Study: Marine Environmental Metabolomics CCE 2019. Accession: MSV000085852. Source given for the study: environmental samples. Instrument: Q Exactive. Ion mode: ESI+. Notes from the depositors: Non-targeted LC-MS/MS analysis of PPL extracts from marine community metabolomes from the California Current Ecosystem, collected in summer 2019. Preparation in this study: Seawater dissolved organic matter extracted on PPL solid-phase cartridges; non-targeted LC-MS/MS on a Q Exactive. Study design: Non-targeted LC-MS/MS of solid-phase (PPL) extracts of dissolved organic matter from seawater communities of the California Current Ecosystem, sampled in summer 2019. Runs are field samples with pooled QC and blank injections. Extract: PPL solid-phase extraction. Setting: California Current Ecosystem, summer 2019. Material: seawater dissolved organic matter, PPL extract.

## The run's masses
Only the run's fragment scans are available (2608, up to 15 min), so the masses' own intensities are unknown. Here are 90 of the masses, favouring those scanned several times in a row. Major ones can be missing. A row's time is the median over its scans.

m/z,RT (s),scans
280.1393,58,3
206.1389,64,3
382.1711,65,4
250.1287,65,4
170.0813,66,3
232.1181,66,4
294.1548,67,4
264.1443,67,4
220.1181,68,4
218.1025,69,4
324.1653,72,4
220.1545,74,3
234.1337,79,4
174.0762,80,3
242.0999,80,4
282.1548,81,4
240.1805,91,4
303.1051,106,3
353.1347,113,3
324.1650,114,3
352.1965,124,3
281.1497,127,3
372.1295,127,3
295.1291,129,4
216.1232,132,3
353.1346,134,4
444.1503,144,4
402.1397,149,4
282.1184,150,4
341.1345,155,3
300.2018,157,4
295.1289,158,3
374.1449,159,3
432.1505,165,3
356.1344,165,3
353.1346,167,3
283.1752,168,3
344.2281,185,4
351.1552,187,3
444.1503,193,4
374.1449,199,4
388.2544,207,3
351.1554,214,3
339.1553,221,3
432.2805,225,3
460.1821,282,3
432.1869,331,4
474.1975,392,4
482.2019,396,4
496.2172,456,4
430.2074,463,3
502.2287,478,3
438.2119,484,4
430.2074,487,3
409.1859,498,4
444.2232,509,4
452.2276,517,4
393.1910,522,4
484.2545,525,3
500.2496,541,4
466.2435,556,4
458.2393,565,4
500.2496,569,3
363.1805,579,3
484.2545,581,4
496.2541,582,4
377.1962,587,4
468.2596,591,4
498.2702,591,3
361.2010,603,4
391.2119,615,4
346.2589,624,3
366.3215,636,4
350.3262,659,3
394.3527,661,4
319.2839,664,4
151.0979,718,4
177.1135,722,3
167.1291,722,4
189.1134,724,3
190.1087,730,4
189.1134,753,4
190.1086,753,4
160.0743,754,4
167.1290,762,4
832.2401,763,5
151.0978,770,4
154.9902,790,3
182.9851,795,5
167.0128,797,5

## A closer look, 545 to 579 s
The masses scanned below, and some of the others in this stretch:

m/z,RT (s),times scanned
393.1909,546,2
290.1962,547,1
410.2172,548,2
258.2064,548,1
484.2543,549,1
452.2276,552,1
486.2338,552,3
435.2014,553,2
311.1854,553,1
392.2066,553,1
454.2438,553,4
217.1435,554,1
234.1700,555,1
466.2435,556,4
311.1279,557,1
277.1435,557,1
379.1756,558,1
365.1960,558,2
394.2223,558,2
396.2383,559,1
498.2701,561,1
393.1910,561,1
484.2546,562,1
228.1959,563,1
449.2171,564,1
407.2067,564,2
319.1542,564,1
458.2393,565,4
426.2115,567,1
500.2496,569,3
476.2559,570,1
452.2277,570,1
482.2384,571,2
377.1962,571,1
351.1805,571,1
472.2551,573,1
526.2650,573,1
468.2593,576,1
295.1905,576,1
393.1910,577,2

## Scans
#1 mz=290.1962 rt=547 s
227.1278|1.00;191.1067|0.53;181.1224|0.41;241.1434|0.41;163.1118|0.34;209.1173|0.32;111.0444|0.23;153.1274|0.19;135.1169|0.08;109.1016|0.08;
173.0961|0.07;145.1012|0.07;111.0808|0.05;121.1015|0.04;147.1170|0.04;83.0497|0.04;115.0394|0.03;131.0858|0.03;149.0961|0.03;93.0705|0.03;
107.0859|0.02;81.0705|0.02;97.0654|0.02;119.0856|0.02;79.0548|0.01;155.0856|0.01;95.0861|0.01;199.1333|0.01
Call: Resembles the [M+NH4]+ spectrum of 4-Oxododecanedioic acid (O=C(O)CCCCCCCC(=O)CCC(=O)O, m/z 262.1649); the precursor differs by +C2H4. So [M+NH4]+ of C14H24O5. The formula is firmer than the structure.
Annotated peaks: 227.1278 C12H19O4+; 209.1173 C12H17O3+; 191.1067 C12H15O2+; 181.1224 C11H17O2+; 173.0961 C12H13O+; 163.1118 C11H15O+; 155.0856 C12H11+; 153.1274 C10H17O+ (C4H11NO4 lost); 149.0961 C10H13O+; 147.1170 C11H15+; 145.1012 C11H13+; 135.1169 C10H15+; 121.1015 C9H13+; 119.0856 C9H11+; 111.0808 C7H11O+ (C7H17NO4 lost); 111.0444 C6H7O2+; 109.1016 C8H13+ (C6H15NO5 lost); 107.0859 C8H11+; 97.0654 C6H9O+ (C8H19NO4 lost); 95.0861 C7H11+ (C7H17NO5 lost); 93.0705 C7H9+; 83.0497 C5H7O+; 79.0548 C6H7+

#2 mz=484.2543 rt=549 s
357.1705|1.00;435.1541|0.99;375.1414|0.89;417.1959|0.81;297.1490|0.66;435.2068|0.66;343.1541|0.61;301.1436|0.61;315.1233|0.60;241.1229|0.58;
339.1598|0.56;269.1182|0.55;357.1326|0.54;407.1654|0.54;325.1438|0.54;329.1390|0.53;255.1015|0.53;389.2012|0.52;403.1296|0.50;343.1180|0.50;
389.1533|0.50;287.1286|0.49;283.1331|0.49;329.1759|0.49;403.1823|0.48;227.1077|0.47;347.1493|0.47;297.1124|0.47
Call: Ion formula probably C24H38NO9+. This ion alone may not settle the call. Much of the strong signal is not assigned to this ion.

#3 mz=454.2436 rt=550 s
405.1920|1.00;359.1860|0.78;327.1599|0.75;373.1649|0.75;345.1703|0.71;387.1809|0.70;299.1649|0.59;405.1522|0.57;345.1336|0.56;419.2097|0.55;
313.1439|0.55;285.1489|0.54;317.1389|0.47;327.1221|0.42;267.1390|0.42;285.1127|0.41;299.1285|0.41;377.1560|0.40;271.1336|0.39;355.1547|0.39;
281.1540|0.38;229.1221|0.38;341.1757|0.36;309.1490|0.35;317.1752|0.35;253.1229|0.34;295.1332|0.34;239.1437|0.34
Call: Likely formula C23H32O8 ([M+NH4]+, ion C23H36NO8+).

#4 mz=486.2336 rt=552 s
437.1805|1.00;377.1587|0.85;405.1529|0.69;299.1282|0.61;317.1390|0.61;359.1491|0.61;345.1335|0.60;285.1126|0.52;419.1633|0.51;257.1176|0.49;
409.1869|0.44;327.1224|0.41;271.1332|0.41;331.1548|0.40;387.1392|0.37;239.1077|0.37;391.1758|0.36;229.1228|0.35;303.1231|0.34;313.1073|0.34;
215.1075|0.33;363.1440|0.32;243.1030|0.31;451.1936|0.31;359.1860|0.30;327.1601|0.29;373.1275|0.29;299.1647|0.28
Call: Likely formula C23H32O10 ([M+NH4]+, ion C23H36NO10+).

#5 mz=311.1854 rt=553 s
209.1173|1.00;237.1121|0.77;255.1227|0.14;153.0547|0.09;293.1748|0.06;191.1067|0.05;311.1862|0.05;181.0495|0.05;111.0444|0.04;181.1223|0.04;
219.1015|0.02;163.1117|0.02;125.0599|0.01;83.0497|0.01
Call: Likely formula C17H26O5 ([M+H]+, ion C17H27O5+). (p = 0.83).
Annotated peaks: 311.1862 C17H27O5+ (precursor); 293.1748 C17H25O4+ (H2O lost); 255.1227 C13H19O5+ (C4H8 lost); 237.1121 C13H17O4+ (C4H10O lost); 209.1173 C12H17O3+ (C5H10O2 lost); 191.1067 C12H15O2+ (C5H12O3 lost); 181.0495 C9H9O4+ (C8H18O lost); 153.0547 C8H9O3+ (C9H18O2 lost); 111.0444 C6H7O2+

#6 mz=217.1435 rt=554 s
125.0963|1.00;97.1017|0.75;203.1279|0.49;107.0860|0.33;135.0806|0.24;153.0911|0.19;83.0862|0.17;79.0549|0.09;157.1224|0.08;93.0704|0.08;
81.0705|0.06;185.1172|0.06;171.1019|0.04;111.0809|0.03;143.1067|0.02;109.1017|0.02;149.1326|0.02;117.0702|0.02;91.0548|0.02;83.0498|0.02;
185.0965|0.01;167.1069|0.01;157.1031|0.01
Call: Likely Dimethyl azelate, COC(=O)CCCCCCCC(=O)OC (C11H20O4, [M+H]+). (p = 0.71). Likely class: Fatty Acyls.
Structure candidates for C11H20O4 [M+H]+, most likely first: Dimethyl azelate, COC(=O)CCCCCCCC(=O)OC (0.71); 10-Methoxy-10-oxodecanoic acid, COC(=O)CCCCCCCCC(=O)O (0.04); not listed (0.25)
Annotated peaks: 203.1279 C10H19O4+ (CH2 lost); 185.1172 C10H17O3+ (CH4O lost); 171.1019 C9H15O3+ (C2H6O lost); 157.1224 C9H17O2+ from *CCCCCCCC(=O)OC; 153.0911 C9H13O2+; 135.0806 C9H11O+; 125.0963 C8H13O+ (C3H8O3 lost); 107.0860 C8H11+; 97.1017 C7H13+ (C4H8O4 lost); 93.0704 C7H9+; 83.0862 C6H11+ (C5H10O4 lost); 81.0705 C6H9+ (C5H12O4 lost); 79.0549 C6H7+

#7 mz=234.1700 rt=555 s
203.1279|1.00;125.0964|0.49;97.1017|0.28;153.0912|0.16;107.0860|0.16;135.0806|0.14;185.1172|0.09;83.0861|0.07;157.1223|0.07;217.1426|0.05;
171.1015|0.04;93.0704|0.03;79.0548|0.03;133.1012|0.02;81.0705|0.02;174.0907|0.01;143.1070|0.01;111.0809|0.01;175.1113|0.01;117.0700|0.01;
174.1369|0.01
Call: Appears at about the same time as scan 6, and the two masses fit one molecule, C11H20O4, as [M+H]+ there and [M+NH4]+ here. That would make the ion C11H24NO4+.
Annotated peaks: 203.1279 C10H19O4+ (CH5N lost); 185.1172 C10H17O3+; 157.1223 C9H17O2+ (C2H7NO2 lost); 153.0912 C9H13O2+; 135.0806 C9H11O+; 125.0964 C8H13O+; 107.0860 C8H11+; 97.1017 C7H13+ (C4H11NO4 lost); 83.0861 C6H11+ (C5H13NO4 lost)

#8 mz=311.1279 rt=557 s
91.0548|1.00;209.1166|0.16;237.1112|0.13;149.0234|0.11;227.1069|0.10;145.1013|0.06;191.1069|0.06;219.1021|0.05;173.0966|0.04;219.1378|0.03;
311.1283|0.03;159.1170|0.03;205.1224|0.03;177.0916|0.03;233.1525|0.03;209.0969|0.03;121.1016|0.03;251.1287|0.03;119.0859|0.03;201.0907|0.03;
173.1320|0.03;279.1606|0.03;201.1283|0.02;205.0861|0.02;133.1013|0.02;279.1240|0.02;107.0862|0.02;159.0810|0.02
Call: The ion is C19H19O4+. (p = 0.91).
Annotated peaks: 311.1283 C19H19O4+ (precursor); 227.1069 C15H15O2+ (C4H4O2 lost); 219.1021 C13H15O3+ (C6H4O lost); 191.1069 C12H15O2+ (C7H4O2 lost); 149.0234 C8H5O3+ (C11H14O lost); 145.1013 C11H13+ (C8H6O4 lost); 91.0548 C7H7+

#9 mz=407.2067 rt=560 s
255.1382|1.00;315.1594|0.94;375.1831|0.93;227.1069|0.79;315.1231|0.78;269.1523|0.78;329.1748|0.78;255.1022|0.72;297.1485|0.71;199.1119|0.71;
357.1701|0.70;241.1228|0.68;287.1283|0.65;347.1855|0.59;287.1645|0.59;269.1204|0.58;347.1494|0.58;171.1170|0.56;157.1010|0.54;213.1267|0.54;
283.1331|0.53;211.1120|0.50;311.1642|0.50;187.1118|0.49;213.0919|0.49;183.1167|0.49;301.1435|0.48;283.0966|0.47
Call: Likely formula C22H30O7 ([M+H]+, ion C22H31O7+). (p = 0.83).
Annotated peaks: 375.1831 C21H27O6+ (CH4O lost); 357.1701 C21H25O5+; 347.1855 C20H27O5+ (C2H4O2 lost); 347.1494 C19H23O6+ (C3H8O lost); 329.1748 C20H25O4+ (C2H6O3 lost); 315.1594 C19H23O4+ (C3H8O3 lost); 311.1642 C20H23O3+; 301.1435 C18H21O4+ (C4H10O3 lost); 297.1485 C19H21O3+; 287.1645 C18H23O3+ (C4H8O4 lost); 287.1283 C17H19O4+ (C5H12O3 lost); 255.1382 C17H19O2+ (C5H12O5 lost); 241.1228 C16H17O2+ (C6H14O5 lost); 227.1069 C15H15O2+ (C7H16O5 lost); 213.0919 C14H13O2+ (C8H18O5 lost); 211.1120 C15H15O+ (C7H16O6 lost); 199.1119 C14H15O+; 187.1118 C13H15O+; 183.1167 C14H15+; 171.1170 C13H15+; 157.1010 C12H13+

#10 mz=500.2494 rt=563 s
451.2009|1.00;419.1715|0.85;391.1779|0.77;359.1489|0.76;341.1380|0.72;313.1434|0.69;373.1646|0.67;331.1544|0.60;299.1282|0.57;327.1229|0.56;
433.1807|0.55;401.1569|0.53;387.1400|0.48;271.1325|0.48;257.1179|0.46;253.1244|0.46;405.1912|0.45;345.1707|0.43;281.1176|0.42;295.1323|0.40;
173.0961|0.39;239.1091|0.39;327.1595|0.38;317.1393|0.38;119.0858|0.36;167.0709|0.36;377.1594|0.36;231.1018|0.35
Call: Likely formula C24H34O10 ([M+NH4]+, ion C24H38NO10+).

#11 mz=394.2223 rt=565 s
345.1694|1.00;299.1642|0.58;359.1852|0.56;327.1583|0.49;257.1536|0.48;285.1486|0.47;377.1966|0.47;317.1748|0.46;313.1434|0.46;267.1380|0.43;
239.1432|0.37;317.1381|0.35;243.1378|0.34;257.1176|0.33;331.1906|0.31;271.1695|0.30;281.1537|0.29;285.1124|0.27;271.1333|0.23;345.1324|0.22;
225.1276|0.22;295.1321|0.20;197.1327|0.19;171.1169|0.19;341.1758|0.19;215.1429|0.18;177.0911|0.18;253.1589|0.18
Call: Likely formula C21H28O6 ([M+NH4]+, ion C21H32NO6+). (p = 0.99).
Annotated peaks: 377.1966 C21H29O6+ (NH3 lost); 359.1852 C21H27O5+ (H2O + NH3 lost); 341.1758 C21H25O4+ (2 H2O + NH3 lost); 331.1906 C20H27O4+ (CH5NO2 lost); 317.1748 C19H25O4+ (C2H7NO2 lost); 313.1434 C19H21O4+; 299.1642 C19H23O3+; 285.1486 C18H21O3+; 281.1537 C19H21O2+; 271.1695 C18H23O2+ (C3H9NO4 lost); 267.1380 C18H19O2+; 257.1536 C17H21O2+ (C4H11NO4 lost); 253.1589 C18H21O+; 215.1429 C15H19O+ (C6H13NO5 lost); 197.1327 C15H17+ (C6H15NO6 lost); 177.0911 C11H13O2+; 171.1169 C13H15+

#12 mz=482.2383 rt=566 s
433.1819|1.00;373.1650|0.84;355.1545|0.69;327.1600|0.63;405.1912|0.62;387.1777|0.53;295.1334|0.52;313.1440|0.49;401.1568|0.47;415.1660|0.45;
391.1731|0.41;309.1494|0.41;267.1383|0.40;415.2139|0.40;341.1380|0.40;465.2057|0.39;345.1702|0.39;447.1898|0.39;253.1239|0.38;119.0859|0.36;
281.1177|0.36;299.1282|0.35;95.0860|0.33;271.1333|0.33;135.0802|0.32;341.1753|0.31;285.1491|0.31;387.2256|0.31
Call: The ion is C24H36NO9+.

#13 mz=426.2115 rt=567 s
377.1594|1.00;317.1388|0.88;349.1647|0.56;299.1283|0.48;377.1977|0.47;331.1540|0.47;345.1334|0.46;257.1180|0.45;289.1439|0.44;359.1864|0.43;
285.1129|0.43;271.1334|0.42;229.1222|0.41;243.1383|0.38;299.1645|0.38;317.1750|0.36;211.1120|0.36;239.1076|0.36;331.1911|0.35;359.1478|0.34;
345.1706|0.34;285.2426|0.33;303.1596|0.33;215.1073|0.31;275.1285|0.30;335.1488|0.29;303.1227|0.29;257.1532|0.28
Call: Likely formula C21H28O8 ([M+NH4]+, ion C21H32NO8+). (p = 0.98).
Annotated peaks: 349.1647 C19H25O6+ (C2H7NO2 lost); 345.1706 C20H25O5+; 345.1334 C19H21O6+; 335.1488 C18H23O6+ (C3H9NO2 lost); 331.1911 C20H27O4+ (CH5NO4 lost); 331.1540 C19H23O5+; 317.1750 C19H25O4+ (C2H7NO4 lost); 317.1388 C18H21O5+; 303.1596 C18H23O4+ (C3H9NO4 lost); 299.1645 C19H23O3+; 299.1283 C18H19O4+; 289.1439 C17H21O4+ (C4H11NO4 lost); 275.1285 C16H19O4+ (C5H13NO4 lost); 243.1383 C16H19O2+ (C5H13NO6 lost); 215.1073 C14H15O2+; 211.1120 C15H15O+

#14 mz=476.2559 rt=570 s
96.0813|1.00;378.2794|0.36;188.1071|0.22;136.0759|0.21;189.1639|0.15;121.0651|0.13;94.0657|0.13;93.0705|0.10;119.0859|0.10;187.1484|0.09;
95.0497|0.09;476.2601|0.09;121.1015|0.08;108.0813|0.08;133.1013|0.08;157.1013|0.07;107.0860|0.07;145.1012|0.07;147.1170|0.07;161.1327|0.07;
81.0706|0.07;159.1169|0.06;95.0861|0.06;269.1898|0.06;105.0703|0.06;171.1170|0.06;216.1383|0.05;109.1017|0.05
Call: Ranked ion formulas (unconfirmed): C26H39NO5P+, score 0.33. Losses from the precursor: H3PO4 to 378.2794. Fragments with one fitting formula: 171.1170 C13H15+, 161.1327 C12H17+, 159.1169 C12H15+, 157.1013 C12H13+, 147.1170 C11H15+, 145.1012 C11H13+, 136.0759 C8H10NO+, 133.1013 C10H13+, 121.1015 C9H13+, 121.0651 C8H9O+, 119.0859 C9H11+, 109.1017 C8H13+, 108.0813 C7H10N+, 107.0860 C8H11+, 105.0703 C8H9+, 96.0813 C6H10N+, 95.0861 C7H11+, 95.0497 C6H7O+, 94.0657 C6H8N+, 93.0705 C7H9+, 81.0706 C6H9+.

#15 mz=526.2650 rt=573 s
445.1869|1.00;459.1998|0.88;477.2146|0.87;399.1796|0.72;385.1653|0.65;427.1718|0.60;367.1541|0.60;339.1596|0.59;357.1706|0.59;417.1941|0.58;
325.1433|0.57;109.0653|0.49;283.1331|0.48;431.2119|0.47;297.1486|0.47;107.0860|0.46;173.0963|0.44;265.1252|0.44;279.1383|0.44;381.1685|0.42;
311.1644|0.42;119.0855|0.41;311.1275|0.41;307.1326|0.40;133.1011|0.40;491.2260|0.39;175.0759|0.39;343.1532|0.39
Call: The ion is C26H40NO10+. A better scan would help confirm this.

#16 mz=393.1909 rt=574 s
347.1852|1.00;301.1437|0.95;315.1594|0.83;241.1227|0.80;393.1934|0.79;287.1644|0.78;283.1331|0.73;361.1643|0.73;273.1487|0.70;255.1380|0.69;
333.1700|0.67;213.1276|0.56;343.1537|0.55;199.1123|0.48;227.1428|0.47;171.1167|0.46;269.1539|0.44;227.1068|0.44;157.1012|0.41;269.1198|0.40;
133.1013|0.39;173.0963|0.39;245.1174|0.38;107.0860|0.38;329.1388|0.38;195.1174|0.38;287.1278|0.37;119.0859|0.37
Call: Likely formula C21H28O7 ([M+H]+, ion C21H29O7+). (p = 0.86).
Annotated peaks: 393.1934 C21H29O7+ (precursor); 347.1852 C20H27O5+ (CH2O2 lost); 333.1700 C19H25O5+ (C2H4O2 lost); 329.1388 C19H21O5+; 315.1594 C19H23O4+ (C2H6O3 lost); 301.1437 C18H21O4+ (C3H8O3 lost); 287.1644 C18H23O3+ (C3H6O4 lost); 287.1278 C17H19O4+ (C4H10O3 lost); 283.1331 C18H19O3+; 273.1487 C17H21O3+ (C4H8O4 lost); 269.1539 C18H21O2+ (C3H8O5 lost); 255.1380 C17H19O2+ (C4H10O5 lost); 245.1174 C15H17O3+ (C6H12O4 lost); 241.1227 C16H17O2+ (C5H12O5 lost); 227.1068 C15H15O2+ (C6H14O5 lost); 213.1276 C15H17O+ (C6H12O6 lost); 199.1123 C14H15O+ (C7H14O6 lost); 195.1174 C15H15+ (C6H14O7 lost); 173.0963 C12H13O+; 171.1167 C13H15+; 157.1012 C12H13+; 133.1013 C10H13+; 119.0859 C9H11+; 107.0860 C8H11+

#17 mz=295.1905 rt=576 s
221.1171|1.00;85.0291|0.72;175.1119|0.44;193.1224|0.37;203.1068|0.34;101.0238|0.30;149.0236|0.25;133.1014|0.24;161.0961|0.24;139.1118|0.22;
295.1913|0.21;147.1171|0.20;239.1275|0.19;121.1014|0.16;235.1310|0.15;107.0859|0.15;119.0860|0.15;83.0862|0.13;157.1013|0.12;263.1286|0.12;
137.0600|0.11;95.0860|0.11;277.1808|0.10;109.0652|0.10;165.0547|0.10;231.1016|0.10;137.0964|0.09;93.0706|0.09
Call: Likely formula C17H26O4 ([M+H]+, ion C17H27O4+). (p = 0.83).
Annotated peaks: 295.1913 C17H27O4+ (precursor); 277.1808 C17H25O3+ (H2O lost); 221.1171 C13H17O3+ (C4H10O lost); 193.1224 C12H17O2+ (C5H10O2 lost); 175.1119 C12H15O+ (C5H12O3 lost); 165.0547 C9H9O3+ (C8H18O lost); 161.0961 C11H13O+ (C6H14O3 lost); 157.1013 C12H13+; 149.0236 C8H5O3+; 147.1171 C11H15+ (C6H12O4 lost); 139.1118 C9H15O+ (C8H12O3 lost); 137.0964 C9H13O+ (C8H14O3 lost); 137.0600 C8H9O2+ (C9H18O2 lost); 133.1014 C10H13+ (C7H14O4 lost); 121.1014 C9H13+ (C8H14O4 lost); 119.0860 C9H11+ (C8H16O4 lost); 109.0652 C7H9O+ (C10H18O3 lost); 107.0859 C8H11+ (C9H16O4 lost); 101.0238 C4H5O3+ (C13H22O lost); 95.0860 C7H11+; 93.0706 C7H9+; 85.0291 C4H5O2+; 83.0862 C6H11+

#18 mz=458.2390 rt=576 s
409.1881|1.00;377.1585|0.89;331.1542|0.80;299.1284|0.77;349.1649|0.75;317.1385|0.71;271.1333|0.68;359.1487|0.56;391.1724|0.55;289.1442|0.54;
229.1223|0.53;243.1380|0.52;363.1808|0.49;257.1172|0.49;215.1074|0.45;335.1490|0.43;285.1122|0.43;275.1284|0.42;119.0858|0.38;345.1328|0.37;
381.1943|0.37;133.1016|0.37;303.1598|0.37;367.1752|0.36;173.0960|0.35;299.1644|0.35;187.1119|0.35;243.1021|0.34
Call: Likely formula C22H32O9 ([M+NH4]+, ion C22H36NO9+). (p = 0.89).
Annotated peaks: 409.1881 C21H29O8+; 367.1752 C19H27O7+ (C3H9NO2 lost); 363.1808 C20H27O6+; 349.1649 C19H25O6+; 331.1542 C19H23O5+; 299.1644 C19H23O3+; 243.1380 C16H19O2+; 243.1021 C15H15O3+; 229.1223 C15H17O2+; 215.1074 C14H15O2+; 187.1119 C13H15O+; 173.0960 C12H13O+; 133.1016 C10H13+; 119.0858 C9H11+

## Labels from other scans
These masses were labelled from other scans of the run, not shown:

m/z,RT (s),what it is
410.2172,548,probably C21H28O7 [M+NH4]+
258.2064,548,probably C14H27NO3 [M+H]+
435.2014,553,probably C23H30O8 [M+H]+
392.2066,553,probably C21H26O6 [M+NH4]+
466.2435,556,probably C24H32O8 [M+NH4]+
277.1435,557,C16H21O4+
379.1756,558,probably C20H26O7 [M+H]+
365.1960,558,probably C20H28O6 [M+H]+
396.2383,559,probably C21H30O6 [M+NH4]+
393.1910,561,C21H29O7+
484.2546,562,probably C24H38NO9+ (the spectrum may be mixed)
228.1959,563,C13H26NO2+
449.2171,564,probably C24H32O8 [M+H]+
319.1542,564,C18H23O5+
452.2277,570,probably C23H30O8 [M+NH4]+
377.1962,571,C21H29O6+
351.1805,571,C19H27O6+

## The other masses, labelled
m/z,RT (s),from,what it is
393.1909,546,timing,probably [M+H]+ of the molecule that gives 410.2172 (C21H28O7)
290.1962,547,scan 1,probably C14H24O5 [M+NH4]+
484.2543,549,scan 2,tentatively C24H38NO9+ (the spectrum may be mixed)
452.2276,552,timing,probably [M+NH4]+ of the molecule that gives 435.2014 (C23H30O8)
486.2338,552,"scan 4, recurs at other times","probably C23H32O10 [M+NH4]+ (perhaps background, or a peak's tail)"
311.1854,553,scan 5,probably C17H26O5 [M+H]+
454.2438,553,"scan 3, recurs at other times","probably C23H32O8 [M+NH4]+ (perhaps background, or a peak's tail)"
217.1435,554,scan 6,"likely Dimethyl azelate, C11H20O4 [M+H]+"
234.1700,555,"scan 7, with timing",probably [M+NH4]+ of the molecule that gives 217.1435 (likely Dimethyl azelate)
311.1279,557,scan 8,C19H19O4+
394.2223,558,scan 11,probably C21H28O6 [M+NH4]+
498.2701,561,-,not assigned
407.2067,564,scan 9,probably C22H30O7 [M+H]+
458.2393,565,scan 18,probably C22H32O9 [M+NH4]+
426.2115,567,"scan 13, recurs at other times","probably C21H28O8 [M+NH4]+ (perhaps background, or a peak's tail)"
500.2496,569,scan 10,probably C24H34O10 [M+NH4]+
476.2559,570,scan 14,not assigned
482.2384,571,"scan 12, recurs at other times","probably C24H36NO9+ (perhaps background, or a peak's tail)"
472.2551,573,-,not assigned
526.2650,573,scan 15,probably C26H40NO10+
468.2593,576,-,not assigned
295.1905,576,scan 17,probably C17H26O4 [M+H]+
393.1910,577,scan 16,probably C21H28O7 [M+H]+

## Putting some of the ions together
- At 548 s, 2 masses probably come from one molecule, C21H28O7: 410.2172 [M+NH4]+ and 393.1909 [M+H]+.
- At 553 s, 2 masses probably come from one molecule, C23H30O8: 435.2014 [M+H]+ and 452.2276 [M+NH4]+.
- At 554 s, 2 masses probably come from one molecule, likely Dimethyl azelate (C11H20O4): 217.1435 [M+H]+ and 234.1700 [M+NH4]+.